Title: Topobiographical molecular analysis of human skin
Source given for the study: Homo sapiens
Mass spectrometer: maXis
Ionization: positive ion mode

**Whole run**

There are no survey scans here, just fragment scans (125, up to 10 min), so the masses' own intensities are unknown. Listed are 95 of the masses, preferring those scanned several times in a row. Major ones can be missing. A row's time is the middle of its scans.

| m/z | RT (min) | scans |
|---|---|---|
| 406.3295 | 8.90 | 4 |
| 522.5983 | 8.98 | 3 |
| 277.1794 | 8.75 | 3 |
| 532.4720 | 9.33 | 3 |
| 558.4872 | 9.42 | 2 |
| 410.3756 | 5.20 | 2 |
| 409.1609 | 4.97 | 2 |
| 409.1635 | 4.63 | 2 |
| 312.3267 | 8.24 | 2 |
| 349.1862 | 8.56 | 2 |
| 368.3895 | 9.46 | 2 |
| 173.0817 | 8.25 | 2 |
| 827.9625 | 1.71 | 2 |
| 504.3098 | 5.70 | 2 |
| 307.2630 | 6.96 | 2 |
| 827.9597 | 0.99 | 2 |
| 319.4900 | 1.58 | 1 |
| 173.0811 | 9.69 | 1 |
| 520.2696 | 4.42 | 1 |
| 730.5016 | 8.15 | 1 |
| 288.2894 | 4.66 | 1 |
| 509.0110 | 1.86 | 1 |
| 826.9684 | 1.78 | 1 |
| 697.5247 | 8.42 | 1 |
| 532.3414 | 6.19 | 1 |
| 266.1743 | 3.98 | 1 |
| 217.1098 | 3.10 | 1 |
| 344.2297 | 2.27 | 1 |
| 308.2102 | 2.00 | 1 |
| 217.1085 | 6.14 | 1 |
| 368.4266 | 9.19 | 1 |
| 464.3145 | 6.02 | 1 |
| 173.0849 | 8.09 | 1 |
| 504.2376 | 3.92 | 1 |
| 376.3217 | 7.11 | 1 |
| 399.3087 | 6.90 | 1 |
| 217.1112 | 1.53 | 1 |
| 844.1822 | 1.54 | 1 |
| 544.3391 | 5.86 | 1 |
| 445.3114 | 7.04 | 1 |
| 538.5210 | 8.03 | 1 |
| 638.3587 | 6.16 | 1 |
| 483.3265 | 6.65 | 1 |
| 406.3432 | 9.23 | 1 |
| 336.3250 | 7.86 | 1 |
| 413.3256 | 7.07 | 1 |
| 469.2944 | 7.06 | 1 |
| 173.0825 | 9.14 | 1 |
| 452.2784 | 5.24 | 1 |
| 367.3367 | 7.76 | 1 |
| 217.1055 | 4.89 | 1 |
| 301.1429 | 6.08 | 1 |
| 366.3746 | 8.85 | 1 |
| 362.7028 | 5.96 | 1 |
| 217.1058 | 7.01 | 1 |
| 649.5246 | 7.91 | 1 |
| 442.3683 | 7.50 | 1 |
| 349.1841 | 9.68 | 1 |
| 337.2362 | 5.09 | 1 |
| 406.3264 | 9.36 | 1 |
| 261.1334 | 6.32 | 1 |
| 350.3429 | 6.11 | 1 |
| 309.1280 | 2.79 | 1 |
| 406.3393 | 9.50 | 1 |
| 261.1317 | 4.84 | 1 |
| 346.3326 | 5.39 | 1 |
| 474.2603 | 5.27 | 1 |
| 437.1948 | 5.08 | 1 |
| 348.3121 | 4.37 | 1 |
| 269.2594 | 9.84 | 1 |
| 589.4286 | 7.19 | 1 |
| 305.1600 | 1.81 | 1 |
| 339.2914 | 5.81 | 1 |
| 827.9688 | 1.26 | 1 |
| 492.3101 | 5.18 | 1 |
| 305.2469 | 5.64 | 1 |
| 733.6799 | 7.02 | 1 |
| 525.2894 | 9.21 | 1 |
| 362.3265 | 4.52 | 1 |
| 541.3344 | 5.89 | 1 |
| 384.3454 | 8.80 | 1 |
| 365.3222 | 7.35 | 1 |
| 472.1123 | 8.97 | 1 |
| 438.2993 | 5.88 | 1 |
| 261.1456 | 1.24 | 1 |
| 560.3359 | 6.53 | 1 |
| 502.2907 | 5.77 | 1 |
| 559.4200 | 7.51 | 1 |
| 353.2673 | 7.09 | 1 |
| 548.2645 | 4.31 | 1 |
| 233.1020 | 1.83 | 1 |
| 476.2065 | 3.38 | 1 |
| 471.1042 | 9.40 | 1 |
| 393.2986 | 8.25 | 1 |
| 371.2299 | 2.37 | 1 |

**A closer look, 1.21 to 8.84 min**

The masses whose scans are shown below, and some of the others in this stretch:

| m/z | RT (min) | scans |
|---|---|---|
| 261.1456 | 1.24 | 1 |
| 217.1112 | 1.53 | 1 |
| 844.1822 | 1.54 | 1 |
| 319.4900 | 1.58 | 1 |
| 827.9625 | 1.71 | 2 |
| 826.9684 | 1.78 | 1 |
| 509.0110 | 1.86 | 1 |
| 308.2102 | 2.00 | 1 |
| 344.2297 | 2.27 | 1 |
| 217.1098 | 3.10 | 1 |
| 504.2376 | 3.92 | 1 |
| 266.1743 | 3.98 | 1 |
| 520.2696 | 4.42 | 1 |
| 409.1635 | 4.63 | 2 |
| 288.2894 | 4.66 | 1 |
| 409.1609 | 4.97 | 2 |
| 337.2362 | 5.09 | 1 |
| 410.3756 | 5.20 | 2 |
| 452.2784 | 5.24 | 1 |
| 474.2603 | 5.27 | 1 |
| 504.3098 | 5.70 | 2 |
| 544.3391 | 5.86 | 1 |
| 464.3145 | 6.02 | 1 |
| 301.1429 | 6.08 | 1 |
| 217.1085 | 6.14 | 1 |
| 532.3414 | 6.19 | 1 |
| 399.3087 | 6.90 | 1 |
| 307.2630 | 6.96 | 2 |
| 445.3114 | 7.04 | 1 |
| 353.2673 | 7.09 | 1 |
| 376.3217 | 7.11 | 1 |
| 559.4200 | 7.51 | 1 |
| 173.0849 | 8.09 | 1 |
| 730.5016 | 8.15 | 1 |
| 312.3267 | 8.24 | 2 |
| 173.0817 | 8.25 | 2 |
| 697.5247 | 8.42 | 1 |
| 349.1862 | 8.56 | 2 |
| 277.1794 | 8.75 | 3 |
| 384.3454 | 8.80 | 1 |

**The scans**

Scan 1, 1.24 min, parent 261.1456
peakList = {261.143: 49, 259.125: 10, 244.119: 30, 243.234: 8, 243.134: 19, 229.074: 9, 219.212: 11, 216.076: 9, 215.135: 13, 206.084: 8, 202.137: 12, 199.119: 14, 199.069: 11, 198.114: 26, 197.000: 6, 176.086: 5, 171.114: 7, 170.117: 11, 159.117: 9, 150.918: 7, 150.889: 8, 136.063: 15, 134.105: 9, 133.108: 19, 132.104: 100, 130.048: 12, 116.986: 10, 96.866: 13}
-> Ion formula probably C11H21N2O5+.

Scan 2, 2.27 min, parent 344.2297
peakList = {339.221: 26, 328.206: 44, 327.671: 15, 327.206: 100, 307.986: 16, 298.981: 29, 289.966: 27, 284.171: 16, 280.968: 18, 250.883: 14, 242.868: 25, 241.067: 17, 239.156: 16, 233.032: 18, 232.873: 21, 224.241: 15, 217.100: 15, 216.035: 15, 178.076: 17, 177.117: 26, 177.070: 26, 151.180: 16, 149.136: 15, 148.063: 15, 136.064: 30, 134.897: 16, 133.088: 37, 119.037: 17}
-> Ion formula probably C14H34NO8+. This scan alone may not settle the call. Some main peaks are unassigned, so the spectrum may be mixed.

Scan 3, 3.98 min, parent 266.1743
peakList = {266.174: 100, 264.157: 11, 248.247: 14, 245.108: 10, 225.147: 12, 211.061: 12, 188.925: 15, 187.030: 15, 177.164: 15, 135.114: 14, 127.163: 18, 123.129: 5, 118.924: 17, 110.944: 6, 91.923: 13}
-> Ion formula probably C13H25NNaO3+. This ion alone may not settle the call.

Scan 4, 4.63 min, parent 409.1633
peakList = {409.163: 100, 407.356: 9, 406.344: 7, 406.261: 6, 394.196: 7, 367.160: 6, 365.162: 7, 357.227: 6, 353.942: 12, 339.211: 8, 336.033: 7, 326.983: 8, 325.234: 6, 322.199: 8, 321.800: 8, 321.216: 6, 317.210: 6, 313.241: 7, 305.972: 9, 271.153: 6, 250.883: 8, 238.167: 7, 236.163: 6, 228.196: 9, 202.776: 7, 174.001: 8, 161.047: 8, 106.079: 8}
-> Ion formula probably C22H26NaO6+. This ion alone may not settle the call.

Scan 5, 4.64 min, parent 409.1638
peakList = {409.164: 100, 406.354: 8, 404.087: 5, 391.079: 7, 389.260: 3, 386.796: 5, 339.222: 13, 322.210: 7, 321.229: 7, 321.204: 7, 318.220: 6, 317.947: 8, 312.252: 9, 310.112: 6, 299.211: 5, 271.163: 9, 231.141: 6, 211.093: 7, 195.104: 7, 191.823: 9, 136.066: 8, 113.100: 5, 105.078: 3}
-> Ion formula probably C22H26NaO6+. This ion alone may not settle the call.

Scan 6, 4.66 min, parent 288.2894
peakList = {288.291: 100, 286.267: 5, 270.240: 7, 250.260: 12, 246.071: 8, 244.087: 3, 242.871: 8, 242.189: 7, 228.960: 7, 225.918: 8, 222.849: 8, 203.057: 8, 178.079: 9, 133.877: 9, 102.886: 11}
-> Ion formula probably C17H38NO2+. This scan alone may not settle the call.

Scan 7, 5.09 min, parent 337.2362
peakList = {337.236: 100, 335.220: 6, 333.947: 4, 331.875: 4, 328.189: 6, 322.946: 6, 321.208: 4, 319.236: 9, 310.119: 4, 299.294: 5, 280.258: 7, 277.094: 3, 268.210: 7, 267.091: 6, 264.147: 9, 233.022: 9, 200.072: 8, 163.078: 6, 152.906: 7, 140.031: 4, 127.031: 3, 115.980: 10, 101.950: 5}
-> Ion formula probably C18H34NaO4+. This ion alone may not settle the call.

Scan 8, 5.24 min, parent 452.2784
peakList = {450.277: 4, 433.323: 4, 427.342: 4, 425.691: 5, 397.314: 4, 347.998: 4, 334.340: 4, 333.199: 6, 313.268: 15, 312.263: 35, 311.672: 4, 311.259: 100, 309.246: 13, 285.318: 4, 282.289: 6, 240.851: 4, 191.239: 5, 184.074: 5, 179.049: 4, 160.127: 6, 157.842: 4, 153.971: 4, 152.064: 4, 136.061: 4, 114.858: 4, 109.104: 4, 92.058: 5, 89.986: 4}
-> Composition C21H43NO7P+; not identified further. Confidence 0.94. Likely class: Glycerophospholipids.
Peaks:
  311.259 C19H35O3+
  179.049 C13H7O+

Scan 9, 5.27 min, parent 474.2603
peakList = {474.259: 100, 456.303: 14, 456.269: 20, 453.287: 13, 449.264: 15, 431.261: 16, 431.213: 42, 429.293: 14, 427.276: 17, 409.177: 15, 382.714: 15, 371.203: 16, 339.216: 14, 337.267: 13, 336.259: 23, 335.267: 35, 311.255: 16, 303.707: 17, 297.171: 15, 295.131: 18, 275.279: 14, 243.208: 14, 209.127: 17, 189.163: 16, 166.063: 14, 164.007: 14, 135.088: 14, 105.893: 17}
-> Composition C21H42NNaO7P+; not identified further. This ion alone may not settle the call.

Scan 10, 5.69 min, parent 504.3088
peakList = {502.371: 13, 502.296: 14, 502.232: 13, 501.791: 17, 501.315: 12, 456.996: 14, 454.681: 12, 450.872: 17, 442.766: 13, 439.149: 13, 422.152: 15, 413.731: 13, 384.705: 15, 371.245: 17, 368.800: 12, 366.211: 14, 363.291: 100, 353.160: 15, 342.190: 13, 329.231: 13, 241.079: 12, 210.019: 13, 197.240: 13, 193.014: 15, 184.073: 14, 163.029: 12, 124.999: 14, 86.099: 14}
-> Ion formula probably C25H47NO7P+.

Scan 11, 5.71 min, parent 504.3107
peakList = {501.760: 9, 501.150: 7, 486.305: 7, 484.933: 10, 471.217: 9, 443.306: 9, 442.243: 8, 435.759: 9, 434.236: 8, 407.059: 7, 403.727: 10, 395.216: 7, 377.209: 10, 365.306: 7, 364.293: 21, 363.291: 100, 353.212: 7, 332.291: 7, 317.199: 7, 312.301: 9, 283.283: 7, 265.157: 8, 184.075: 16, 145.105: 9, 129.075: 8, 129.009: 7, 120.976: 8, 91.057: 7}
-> Ion formula probably C25H47NO7P+. Confidence 0.75. Likely class: Glycerophospholipids.
Peaks:
  395.216 C18H36O7P+
  377.209 C18H34O6P+
  365.306 C23H41O3+
  363.291 C23H39O3+
  353.212 C23H29O3+
  332.291 C22H38NO+
  184.075 C12H10NO+

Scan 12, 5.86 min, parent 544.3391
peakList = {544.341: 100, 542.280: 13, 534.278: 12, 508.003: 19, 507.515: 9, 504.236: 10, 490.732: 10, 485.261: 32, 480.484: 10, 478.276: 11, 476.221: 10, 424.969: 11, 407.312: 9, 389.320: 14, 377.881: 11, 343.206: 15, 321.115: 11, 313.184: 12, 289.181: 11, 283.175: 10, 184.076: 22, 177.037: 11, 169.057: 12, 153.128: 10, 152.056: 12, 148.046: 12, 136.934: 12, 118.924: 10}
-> Ion formula probably C26H52NNaO7P+. This ion alone may not settle the call.

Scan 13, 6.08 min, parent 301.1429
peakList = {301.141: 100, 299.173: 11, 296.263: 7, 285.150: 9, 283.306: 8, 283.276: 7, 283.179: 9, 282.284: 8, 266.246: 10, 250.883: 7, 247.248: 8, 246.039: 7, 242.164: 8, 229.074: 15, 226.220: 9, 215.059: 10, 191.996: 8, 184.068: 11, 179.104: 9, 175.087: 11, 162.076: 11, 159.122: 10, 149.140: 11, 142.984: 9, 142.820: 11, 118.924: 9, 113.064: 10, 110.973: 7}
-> Ion formula probably C16H22NaO4+. This scan alone may not settle the call.

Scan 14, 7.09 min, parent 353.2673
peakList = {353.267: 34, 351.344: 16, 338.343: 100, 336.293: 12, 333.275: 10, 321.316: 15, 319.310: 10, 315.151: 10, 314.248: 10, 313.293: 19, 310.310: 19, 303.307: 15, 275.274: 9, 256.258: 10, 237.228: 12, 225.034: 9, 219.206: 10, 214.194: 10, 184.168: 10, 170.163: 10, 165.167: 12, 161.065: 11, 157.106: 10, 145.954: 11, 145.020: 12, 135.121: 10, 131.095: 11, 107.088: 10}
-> Ion formula probably C21H37O4+. This scan alone may not settle the call. Some main peaks are unassigned, so the spectrum may be mixed.

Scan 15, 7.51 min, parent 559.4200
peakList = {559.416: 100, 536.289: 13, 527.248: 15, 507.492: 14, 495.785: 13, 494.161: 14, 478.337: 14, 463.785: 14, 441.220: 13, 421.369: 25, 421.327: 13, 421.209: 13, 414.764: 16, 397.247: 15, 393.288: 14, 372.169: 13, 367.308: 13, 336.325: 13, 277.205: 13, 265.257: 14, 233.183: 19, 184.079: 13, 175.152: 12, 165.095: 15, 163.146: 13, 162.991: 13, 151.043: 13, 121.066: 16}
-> Ion formula probably C29H60NaO8+. This ion alone may not settle the call. Some main peaks are unassigned, so the spectrum may be mixed.

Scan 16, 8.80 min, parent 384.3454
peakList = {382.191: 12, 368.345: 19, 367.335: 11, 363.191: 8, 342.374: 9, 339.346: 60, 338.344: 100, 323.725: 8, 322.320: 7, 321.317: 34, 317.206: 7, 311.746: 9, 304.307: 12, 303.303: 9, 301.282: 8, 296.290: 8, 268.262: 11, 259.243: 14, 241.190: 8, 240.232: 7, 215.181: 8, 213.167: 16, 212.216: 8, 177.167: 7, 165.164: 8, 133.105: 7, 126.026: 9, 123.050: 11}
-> Ion formula probably C23H46NO3+. Confidence 0.66.
Peaks:
  338.344 C22H44NO+ loss of CH2O2
  321.317 C22H41O+ loss of CH5NO2
  303.303 C22H39+
  296.290 C19H38NO+ loss of C4H8O2
  268.262 C17H34NO+
  240.232 C15H30NO+
  165.164 C12H21+

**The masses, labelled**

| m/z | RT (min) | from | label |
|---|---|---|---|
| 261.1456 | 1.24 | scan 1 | tentatively C11H21N2O5+ |
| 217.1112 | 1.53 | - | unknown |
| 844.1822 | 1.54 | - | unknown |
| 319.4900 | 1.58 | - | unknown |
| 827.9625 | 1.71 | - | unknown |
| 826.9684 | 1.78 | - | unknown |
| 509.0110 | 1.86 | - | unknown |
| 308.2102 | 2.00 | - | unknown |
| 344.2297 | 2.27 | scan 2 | tentatively C14H34NO8+ (the spectrum may be mixed) |
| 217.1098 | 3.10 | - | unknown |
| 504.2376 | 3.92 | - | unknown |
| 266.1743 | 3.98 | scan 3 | tentatively C13H25NNaO3+ |
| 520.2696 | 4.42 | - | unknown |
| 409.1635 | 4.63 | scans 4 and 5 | tentatively C22H26NaO6+ |
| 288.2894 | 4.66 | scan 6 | tentatively C17H38NO2+ |
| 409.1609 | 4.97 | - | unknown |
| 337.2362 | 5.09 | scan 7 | tentatively C18H34NaO4+ |
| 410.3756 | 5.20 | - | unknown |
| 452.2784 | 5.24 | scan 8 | C21H43NO7P+ |
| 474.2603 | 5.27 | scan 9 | probably C21H42NNaO7P+ |
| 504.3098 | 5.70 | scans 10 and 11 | tentatively C25H47NO7P+ |
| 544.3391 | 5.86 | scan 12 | tentatively C26H52NNaO7P+ |
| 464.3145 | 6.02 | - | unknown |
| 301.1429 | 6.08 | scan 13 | tentatively C16H22NaO4+ |
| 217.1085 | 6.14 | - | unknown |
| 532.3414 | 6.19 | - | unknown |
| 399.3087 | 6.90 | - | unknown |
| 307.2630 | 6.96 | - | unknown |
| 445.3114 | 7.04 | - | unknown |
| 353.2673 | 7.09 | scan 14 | tentatively C21H37O4+ (the spectrum may be mixed) |
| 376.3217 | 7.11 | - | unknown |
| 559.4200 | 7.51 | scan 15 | tentatively C29H60NaO8+ (the spectrum may be mixed) |
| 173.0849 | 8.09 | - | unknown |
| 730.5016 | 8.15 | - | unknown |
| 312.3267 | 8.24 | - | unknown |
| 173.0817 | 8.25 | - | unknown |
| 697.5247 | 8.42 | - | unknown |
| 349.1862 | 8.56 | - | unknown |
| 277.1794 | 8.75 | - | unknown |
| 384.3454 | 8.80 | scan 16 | tentatively C23H46NO3+ |